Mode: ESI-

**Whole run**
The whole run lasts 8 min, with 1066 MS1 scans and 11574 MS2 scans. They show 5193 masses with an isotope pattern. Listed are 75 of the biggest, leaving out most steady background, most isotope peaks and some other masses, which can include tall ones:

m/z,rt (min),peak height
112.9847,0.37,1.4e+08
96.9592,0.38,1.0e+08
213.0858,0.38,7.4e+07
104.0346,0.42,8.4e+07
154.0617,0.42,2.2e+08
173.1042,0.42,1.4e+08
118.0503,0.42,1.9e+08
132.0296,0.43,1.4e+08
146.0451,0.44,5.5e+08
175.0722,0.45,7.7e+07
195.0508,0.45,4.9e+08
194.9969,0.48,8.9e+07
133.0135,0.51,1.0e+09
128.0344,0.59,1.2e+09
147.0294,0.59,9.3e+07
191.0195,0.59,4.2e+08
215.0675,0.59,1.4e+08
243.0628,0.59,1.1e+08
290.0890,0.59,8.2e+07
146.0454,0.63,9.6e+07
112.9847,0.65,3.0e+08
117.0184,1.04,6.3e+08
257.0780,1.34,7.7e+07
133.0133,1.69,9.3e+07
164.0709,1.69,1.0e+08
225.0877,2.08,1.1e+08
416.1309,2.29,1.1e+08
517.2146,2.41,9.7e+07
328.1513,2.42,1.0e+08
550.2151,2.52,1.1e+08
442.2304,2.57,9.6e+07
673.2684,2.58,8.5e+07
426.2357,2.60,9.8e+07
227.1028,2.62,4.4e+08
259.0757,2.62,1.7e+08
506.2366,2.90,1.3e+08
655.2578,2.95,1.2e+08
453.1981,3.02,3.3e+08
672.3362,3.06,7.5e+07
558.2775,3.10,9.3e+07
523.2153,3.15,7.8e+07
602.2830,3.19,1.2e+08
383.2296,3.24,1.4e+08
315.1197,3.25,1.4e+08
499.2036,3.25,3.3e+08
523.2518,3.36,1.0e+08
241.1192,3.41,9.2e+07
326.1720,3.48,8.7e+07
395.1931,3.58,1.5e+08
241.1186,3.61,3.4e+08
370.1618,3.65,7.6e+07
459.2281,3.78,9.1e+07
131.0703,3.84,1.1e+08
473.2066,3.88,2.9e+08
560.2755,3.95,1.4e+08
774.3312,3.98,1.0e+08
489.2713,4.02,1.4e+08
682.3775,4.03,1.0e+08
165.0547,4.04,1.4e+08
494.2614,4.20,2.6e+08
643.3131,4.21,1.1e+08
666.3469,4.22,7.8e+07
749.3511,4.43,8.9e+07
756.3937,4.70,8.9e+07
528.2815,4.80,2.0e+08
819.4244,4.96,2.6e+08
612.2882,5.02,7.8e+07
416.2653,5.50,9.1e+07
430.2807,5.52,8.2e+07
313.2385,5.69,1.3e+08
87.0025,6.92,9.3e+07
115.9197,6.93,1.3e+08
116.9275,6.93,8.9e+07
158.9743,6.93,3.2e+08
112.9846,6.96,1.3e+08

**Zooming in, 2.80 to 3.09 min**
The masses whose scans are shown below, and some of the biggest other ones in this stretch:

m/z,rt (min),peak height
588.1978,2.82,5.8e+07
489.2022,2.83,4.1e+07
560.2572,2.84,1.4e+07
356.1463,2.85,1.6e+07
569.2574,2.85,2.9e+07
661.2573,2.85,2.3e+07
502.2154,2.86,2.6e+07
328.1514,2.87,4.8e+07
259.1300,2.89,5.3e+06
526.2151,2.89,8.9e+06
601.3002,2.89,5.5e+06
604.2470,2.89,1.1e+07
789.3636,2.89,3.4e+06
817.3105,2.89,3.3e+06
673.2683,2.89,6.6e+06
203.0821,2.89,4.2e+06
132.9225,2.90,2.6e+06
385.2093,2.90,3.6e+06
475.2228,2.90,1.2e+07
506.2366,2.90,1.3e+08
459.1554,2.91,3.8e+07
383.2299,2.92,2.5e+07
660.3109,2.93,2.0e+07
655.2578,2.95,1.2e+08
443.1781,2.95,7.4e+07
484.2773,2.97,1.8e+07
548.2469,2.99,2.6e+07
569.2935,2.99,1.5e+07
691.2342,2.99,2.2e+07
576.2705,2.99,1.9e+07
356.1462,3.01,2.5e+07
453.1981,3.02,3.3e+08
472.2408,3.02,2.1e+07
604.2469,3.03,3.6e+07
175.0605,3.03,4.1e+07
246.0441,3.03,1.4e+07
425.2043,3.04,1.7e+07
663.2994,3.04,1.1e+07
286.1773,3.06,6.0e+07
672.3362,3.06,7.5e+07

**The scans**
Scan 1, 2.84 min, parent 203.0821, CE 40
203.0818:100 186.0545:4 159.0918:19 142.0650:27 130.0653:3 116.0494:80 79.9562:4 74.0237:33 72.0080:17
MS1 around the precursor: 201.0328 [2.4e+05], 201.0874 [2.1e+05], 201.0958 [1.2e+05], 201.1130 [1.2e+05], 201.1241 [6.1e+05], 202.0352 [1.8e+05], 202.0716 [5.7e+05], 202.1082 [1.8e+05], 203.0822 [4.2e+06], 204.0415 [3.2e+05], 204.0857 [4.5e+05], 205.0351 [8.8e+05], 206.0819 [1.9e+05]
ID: [M-H]- of Tryptophan (C11H12N2O2); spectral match. NC(Cc1c[nH]c2ccccc12)C(=O)O.
Peak assignments:
203.0818: C11H11N2O2- precursor
186.0545: C11H8NO2- (loss of NH3)
159.0918: C10H11N2- (loss of CO2)
142.0650: C10H8N- (loss of CH3NO2)
130.0653: C9H8N- from *Cc1c[nH]c2ccccc12
116.0494: C8H6N- from *c1c[nH]c2ccccc12
74.0237: C2H4NO2- glycinate
72.0080: C2H2NO2- (loss of C9H9N)

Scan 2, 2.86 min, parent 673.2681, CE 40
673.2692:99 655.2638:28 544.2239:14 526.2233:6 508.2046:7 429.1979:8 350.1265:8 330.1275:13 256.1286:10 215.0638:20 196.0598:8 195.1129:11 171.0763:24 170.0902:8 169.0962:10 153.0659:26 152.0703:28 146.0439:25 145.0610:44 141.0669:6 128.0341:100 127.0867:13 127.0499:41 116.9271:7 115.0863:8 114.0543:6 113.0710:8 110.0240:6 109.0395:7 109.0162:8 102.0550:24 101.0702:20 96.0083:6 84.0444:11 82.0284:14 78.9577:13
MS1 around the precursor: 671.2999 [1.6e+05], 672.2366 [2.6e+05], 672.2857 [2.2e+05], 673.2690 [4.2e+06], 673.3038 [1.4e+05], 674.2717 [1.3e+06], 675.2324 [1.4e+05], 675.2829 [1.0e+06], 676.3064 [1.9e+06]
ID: Tentative composition C27H41N6O14-. This ion alone may not settle the call.
Peak assignments:
673.2692: C27H41N6O14- precursor
256.1286: C11H18N3O4-
195.1129: C10H15N2O2-
171.0763: C7H11N2O3-
169.0962: C8H13N2O2-
153.0659: C7H9N2O2-
152.0703: C8H10NO2-
146.0439: C5H8NO4-
145.0610: C5H9N2O3-
141.0669: C6H9N2O2-
128.0341: C5H6NO3-
127.0867: C6H11N2O-
127.0499: C5H7N2O2-
115.0863: C5H11N2O-
114.0543: C5H8NO2-
113.0710: C5H9N2O-
110.0240: C5H4NO2-
109.0395: C5H5N2O-
102.0550: C4H8NO2-
101.0702: C4H9N2O-
96.0083: C4H2NO2-
84.0444: C4H6NO-
82.0284: C4H4NO-

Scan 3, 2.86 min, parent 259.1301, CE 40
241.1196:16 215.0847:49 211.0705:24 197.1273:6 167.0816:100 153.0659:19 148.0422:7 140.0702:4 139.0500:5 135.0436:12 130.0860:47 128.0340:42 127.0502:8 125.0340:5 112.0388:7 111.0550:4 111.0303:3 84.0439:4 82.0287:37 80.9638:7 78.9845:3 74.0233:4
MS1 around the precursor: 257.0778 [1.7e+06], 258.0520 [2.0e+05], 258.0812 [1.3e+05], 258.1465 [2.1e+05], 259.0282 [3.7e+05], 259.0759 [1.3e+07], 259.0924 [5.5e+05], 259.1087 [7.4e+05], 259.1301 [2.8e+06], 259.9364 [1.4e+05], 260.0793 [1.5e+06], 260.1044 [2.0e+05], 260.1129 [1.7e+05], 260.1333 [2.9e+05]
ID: The ion is C11H19N2O5-. Likely class: Carboxylic acids and derivatives.
Peak assignments:
211.0705: C9H11N2O4-
197.1273: C10H17N2O2- (loss of CH2O3)
167.0816: C8H11N2O2- (loss of C3H8O3)
153.0659: C7H9N2O2- (loss of C4H10O3)
140.0702: C7H10NO2- (loss of C4H9NO3)
139.0500: C6H7N2O2- (loss of C5H12O3)
135.0436: C8H7O2-
130.0860: C6H12NO2- (loss of C5H7NO3)
128.0340: C5H6NO3- (loss of C6H13NO2)
127.0502: C5H7N2O2- (loss of C6H12O3)
125.0340: C5H5N2O2- (loss of C6H14O3)
112.0388: C5H6NO2- (loss of C6H13NO3)
84.0439: C4H6NO- (loss of C7H13NO4)
82.0287: C4H4NO- (loss of C7H15NO4)

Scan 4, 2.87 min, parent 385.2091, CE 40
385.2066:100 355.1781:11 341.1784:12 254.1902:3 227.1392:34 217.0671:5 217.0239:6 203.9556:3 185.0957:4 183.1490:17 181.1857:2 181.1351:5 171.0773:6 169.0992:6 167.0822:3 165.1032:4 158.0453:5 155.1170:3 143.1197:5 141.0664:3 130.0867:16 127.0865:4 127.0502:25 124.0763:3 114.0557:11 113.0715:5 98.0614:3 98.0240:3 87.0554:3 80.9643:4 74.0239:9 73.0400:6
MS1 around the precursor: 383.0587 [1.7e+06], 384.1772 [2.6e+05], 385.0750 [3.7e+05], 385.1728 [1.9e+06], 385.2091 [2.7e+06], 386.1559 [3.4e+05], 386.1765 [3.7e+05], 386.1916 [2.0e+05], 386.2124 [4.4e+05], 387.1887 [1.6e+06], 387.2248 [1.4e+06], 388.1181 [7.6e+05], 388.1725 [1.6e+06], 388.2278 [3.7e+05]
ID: Tentative composition C17H29N4O6-.
Peak assignments:
385.2066: C17H29N4O6- precursor
341.1784: C15H25N4O5- (loss of C2H4O)
227.1392: C11H19N2O3- (loss of C6H10N2O3)
185.0957: C13H13O-
183.1490: C10H19N2O-
171.0773: C7H11N2O3-
167.0822: C8H11N2O2-
165.1032: C9H13N2O-
158.0453: C6H8NO4-
155.1170: C8H15N2O-
141.0664: C6H9N2O2-
130.0867: C6H12NO2-
127.0865: C6H11N2O-
127.0502: C5H7N2O2-
124.0763: C7H10NO-
114.0557: C5H8NO2-
113.0715: C5H9N2O-
98.0614: C5H8NO-
98.0240: C4H4NO2-
87.0554: C3H7N2O-
74.0239: C2H4NO2-
73.0400: C2H5N2O-

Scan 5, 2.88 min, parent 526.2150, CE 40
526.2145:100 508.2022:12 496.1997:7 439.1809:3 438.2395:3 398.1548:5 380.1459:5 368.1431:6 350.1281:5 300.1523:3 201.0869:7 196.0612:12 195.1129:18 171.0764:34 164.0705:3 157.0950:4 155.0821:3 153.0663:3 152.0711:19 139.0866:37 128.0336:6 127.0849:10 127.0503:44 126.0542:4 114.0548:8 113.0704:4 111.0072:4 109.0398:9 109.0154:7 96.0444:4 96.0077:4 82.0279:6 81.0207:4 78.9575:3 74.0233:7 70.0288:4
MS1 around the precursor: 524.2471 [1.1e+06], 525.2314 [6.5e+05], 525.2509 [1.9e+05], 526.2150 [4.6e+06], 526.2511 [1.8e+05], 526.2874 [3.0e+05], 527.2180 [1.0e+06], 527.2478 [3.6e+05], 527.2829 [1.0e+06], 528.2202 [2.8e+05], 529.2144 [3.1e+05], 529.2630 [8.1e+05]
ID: Precursor loses H2O to 508.2022, CH2O to 496.1997. Low-mass fragments fit 152.0711 C8H10NO2-, 114.0548 C5H8NO2-, 74.0233 C2H4NO2-, 70.0288 C3H4NO-. Possible markers: 74.0233 (glycinate). No confident formula. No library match.

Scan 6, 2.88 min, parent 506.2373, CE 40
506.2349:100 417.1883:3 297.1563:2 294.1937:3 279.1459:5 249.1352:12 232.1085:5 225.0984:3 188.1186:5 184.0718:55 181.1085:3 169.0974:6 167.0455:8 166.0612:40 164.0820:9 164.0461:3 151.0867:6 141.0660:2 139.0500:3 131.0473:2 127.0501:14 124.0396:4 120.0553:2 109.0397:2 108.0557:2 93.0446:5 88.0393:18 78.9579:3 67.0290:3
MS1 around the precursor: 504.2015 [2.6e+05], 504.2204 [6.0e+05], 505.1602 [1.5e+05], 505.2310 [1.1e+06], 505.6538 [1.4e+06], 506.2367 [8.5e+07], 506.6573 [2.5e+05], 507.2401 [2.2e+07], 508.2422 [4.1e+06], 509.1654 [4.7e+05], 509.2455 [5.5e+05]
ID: Ion C22H32N7O7-, likely [M-H]- of C22H33N7O7; structure open.
Peak assignments:
506.2349: C22H32N7O7- precursor
294.1937: C19H24N3-
225.0984: C9H13N4O3-
188.1186: C11H14N3-
184.0718: C7H10N3O3-
181.1085: C8H13N4O-
169.0974: C8H13N2O2-
167.0455: C7H7N2O3-
166.0612: C7H8N3O2-
164.0820: C8H10N3O-
164.0461: C7H6N3O2-
151.0867: C8H11N2O-
141.0660: C6H9N2O2-
139.0500: C6H7N2O2-
127.0501: C5H7N2O2-
124.0396: C6H6NO2-
108.0557: C5H6N3-
93.0446: C5H5N2-
88.0393: C3H6NO2-
67.0290: C3H3N2-

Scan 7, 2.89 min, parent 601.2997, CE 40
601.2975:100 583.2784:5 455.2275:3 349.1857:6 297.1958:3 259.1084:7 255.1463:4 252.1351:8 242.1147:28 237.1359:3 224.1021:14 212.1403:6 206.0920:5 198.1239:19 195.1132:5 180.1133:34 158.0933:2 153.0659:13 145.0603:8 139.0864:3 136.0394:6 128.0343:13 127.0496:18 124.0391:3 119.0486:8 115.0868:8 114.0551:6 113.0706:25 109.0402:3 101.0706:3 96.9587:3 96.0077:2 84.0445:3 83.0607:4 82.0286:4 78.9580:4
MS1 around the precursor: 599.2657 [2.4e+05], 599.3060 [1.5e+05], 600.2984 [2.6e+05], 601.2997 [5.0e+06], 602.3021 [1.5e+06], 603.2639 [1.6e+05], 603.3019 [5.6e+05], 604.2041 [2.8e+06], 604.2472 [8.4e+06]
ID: Ion C29H41N6O8-, likely [M-H]- of C29H42N6O8; structure open.
Candidates for C29H42N6O8 [M-H]-, with the chance of each:
CC(C)C(N)C(=O)N1CCCC1C(=O)NC(Cc1ccc(O)cc1)C(=O)N1CCCC1C(=O)NC(CCC(N)=O)C(=O)O (38%)
other (62%)
Peak assignments:
601.2975: C29H41N6O8- precursor
455.2275: C24H31N4O5- (loss of C5H10N2O3)
297.1958: C19H25N2O-
237.1359: C16H17N2-
224.1021: C10H14N3O3-
206.0920: C10H12N3O2-
198.1239: C9H16N3O2-
195.1132: C10H15N2O2-
180.1133: C9H14N3O-
153.0659: C7H9N2O2-
145.0603: C5H9N2O3-
139.0864: C7H11N2O-
136.0394: C7H6NO2-
128.0343: C5H6NO3-
127.0496: C5H7N2O2-
124.0391: C6H6NO2-
119.0486: C8H7O-
115.0868: C5H11N2O-
114.0551: C5H8NO2-
113.0706: C5H9N2O-
109.0402: C5H5N2O-
101.0706: C4H9N2O-
96.0077: C4H2NO2-
84.0445: C4H6NO-
83.0607: C4H7N2-
82.0286: C4H4NO-

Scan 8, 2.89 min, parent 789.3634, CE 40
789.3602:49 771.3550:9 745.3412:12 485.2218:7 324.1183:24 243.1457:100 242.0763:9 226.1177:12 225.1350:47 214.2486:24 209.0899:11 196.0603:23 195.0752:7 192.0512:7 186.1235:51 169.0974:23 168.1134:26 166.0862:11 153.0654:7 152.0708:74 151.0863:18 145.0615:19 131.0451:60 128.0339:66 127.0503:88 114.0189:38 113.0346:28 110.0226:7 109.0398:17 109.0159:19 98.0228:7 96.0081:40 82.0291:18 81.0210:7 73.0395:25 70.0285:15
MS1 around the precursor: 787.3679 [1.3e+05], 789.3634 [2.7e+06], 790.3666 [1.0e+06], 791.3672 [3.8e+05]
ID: Low-mass fragments fit 128.0339 C5H6NO3-, 114.0189 C4H4NO3-, 96.0081 C4H2NO2-, 82.0291 C4H4NO-, 73.0395 C2H5N2O-, 70.0285 C3H4NO-. No confident formula. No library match.

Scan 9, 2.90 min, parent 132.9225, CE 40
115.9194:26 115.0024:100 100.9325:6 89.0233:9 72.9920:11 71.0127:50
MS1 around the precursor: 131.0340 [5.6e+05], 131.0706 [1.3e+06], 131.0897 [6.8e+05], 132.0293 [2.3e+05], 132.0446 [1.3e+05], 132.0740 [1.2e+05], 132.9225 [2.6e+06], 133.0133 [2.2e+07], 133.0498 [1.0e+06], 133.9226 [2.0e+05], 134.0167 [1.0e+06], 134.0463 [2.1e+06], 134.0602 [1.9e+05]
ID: No confident formula. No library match. The spectrum may be mixed.

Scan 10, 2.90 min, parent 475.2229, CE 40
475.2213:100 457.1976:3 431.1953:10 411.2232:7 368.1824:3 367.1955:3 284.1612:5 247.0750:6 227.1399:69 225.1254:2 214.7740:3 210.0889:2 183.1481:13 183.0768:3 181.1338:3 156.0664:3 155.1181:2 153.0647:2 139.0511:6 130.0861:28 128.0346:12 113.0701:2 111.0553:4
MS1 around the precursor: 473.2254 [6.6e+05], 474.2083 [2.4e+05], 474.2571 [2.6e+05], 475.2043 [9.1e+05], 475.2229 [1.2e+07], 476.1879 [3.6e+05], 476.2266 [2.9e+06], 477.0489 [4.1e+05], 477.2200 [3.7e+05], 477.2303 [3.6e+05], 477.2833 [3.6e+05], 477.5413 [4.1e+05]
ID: Low-mass fragments fit 128.0346 C5H6NO3-, 111.0553 C5H7N2O-. Formula candidates: C28H31N2O5- 0.17. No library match.

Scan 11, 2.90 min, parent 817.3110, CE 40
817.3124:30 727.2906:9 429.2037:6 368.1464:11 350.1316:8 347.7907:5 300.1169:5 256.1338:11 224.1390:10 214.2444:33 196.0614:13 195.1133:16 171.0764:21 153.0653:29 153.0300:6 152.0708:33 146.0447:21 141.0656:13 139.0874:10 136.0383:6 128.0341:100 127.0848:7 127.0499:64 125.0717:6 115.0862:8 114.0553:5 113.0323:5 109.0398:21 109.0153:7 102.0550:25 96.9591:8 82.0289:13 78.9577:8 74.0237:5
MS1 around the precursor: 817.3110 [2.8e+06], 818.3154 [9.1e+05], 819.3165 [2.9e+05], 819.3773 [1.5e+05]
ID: Low-mass fragments fit 139.0874 C7H11N2O-, 128.0341 C5H6NO3-, 125.0717 C6H9N2O-, 115.0862 C5H11N2O-, 102.0550 C4H8NO2-, 82.0289 C4H4NO-, 74.0237 C2H4NO2-. No confident formula. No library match.

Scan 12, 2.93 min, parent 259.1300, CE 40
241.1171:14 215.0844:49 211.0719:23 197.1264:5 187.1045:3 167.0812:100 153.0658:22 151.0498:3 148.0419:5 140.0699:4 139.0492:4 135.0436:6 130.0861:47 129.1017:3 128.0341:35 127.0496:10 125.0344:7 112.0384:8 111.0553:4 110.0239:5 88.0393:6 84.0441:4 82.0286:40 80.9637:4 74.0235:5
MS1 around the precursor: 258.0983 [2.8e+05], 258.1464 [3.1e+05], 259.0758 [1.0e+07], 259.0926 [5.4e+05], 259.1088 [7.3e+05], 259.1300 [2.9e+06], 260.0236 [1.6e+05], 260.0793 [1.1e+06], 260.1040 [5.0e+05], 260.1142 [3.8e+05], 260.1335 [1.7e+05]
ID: The ion is C11H19N2O5-. Likely class: Carboxylic acids and derivatives.
Peak assignments:
241.1171: C11H17N2O4- (loss of H2O)
211.0719: C9H11N2O4-
197.1264: C10H17N2O2- (loss of CH2O3)
167.0812: C8H11N2O2- (loss of C3H8O3)
153.0658: C7H9N2O2- (loss of C4H10O3)
140.0699: C7H10NO2- (loss of C4H9NO3)
135.0436: C8H7O2-
130.0861: C6H12NO2- (loss of C5H7NO3)
128.0341: C5H6NO3- (loss of C6H13NO2)
127.0496: C5H7N2O2- (loss of C6H12O3)
125.0344: C5H5N2O2- (loss of C6H14O3)
112.0384: C5H6NO2- (loss of C6H13NO3)
111.0553: C5H7N2O- (loss of C6H12O4)
110.0239: C5H4NO2- (loss of C6H15NO3)
88.0393: C3H6NO2- (loss of C8H13NO3)
82.0286: C4H4NO- (loss of C7H15NO4)
74.0235: C2H4NO2- (loss of C9H15NO3)

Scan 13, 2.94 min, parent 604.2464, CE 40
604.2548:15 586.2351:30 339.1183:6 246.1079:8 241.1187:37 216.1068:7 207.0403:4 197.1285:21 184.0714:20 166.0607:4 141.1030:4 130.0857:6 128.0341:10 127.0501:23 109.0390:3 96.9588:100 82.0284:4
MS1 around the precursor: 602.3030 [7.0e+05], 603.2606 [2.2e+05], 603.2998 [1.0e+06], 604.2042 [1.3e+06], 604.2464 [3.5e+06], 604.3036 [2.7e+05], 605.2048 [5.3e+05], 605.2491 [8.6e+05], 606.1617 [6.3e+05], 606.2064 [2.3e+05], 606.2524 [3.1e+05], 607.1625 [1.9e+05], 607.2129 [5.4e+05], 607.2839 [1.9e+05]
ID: Ion C24H38N5O13-, likely [M-H]- of C24H39N5O13; structure open. A better scan would help confirm this.
Peak assignments:
586.2351: C24H36N5O12- (loss of H2O)
339.1183: C15H19N2O7-
246.1079: C9H16N3O5-
241.1187: C11H17N2O4-
216.1068: C7H14N5O3-
197.1285: C10H17N2O2-
184.0714: C7H10N3O3-
166.0607: C7H8N3O2-
130.0857: C6H12NO2-
128.0341: C5H6NO3-
127.0501: C5H7N2O2-
82.0284: C4H4NO-

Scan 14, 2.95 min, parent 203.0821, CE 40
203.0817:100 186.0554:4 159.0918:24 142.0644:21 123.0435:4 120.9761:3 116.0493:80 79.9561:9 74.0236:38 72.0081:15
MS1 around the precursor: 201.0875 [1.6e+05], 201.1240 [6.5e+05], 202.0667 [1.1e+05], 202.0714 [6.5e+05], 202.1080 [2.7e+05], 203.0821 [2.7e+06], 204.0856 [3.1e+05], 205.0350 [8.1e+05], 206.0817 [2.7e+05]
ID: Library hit: Tryptophan; C11H12N2O2; [M-H]-; NC(Cc1c[nH]c2ccccc12)C(=O)O.
Peak assignments:
203.0817: C11H11N2O2- precursor
186.0554: C11H8NO2- (loss of NH3)
159.0918: C10H11N2- (loss of CO2)
142.0644: C10H8N- (loss of CH3NO2)
116.0493: C8H6N- from *c1c[nH]c2ccccc12
74.0236: C2H4NO2- glycinate
72.0081: C2H2NO2- (loss of C9H9N)

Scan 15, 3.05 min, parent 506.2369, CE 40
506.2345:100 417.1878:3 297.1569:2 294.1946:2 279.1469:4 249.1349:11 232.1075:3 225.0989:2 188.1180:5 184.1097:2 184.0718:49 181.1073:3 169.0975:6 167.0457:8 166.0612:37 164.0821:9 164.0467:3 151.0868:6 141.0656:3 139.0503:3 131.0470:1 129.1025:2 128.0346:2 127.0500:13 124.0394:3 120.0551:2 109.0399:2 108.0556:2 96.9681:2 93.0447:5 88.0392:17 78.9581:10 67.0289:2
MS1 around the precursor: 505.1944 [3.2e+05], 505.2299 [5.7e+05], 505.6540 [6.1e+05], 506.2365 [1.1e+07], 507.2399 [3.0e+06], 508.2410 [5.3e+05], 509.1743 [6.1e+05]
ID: Ion C22H32N7O7-, likely [M-H]- of C22H33N7O7; structure open.
Peak assignments:
506.2345: C22H32N7O7- precursor
279.1469: C18H19N2O-
232.1075: C12H14N3O2-
188.1180: C11H14N3-
184.0718: C7H10N3O3-
169.0975: C8H13N2O2-
167.0457: C7H7N2O3-
166.0612: C7H8N3O2-
164.0821: C8H10N3O-
151.0868: C8H11N2O-
141.0656: C6H9N2O2-
139.0503: C6H7N2O2-
129.1025: C6H13N2O-
127.0500: C5H7N2O2-
124.0394: C6H6NO2-
109.0399: C5H5N2O-
93.0447: C5H5N2-
88.0392: C3H6NO2-
67.0289: C3H3N2-

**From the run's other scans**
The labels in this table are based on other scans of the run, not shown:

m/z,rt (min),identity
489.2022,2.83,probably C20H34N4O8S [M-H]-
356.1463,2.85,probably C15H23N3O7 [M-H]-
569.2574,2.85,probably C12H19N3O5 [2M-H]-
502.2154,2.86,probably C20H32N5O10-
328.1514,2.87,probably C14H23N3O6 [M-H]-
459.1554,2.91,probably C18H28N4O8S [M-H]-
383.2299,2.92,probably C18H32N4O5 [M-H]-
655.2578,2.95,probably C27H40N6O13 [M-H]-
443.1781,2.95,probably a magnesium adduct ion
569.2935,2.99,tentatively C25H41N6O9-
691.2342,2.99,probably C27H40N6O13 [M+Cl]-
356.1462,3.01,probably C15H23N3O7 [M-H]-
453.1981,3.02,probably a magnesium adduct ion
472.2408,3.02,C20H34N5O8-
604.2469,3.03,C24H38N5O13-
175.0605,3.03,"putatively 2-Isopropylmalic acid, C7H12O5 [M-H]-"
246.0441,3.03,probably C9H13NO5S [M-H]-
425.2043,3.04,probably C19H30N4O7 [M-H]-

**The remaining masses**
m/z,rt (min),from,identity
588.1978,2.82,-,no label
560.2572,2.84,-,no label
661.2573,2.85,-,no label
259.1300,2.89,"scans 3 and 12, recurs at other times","C11H19N2O5- (perhaps background, or a peak's tail)"
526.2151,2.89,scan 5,no label
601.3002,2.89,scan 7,probably C29H42N6O8 [M-H]-
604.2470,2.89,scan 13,probably C24H39N5O13 [M-H]-
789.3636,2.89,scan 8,no label
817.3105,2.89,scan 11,no label
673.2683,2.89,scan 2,tentatively C27H41N6O14-
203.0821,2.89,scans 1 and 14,"putatively Tryptophan, C11H12N2O2 [M-H]-"
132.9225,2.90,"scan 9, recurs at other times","no label (perhaps background, or a peak's tail)"
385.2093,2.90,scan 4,tentatively C17H29N4O6-
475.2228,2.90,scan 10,no label
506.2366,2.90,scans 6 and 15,probably C22H33N7O7 [M-H]-
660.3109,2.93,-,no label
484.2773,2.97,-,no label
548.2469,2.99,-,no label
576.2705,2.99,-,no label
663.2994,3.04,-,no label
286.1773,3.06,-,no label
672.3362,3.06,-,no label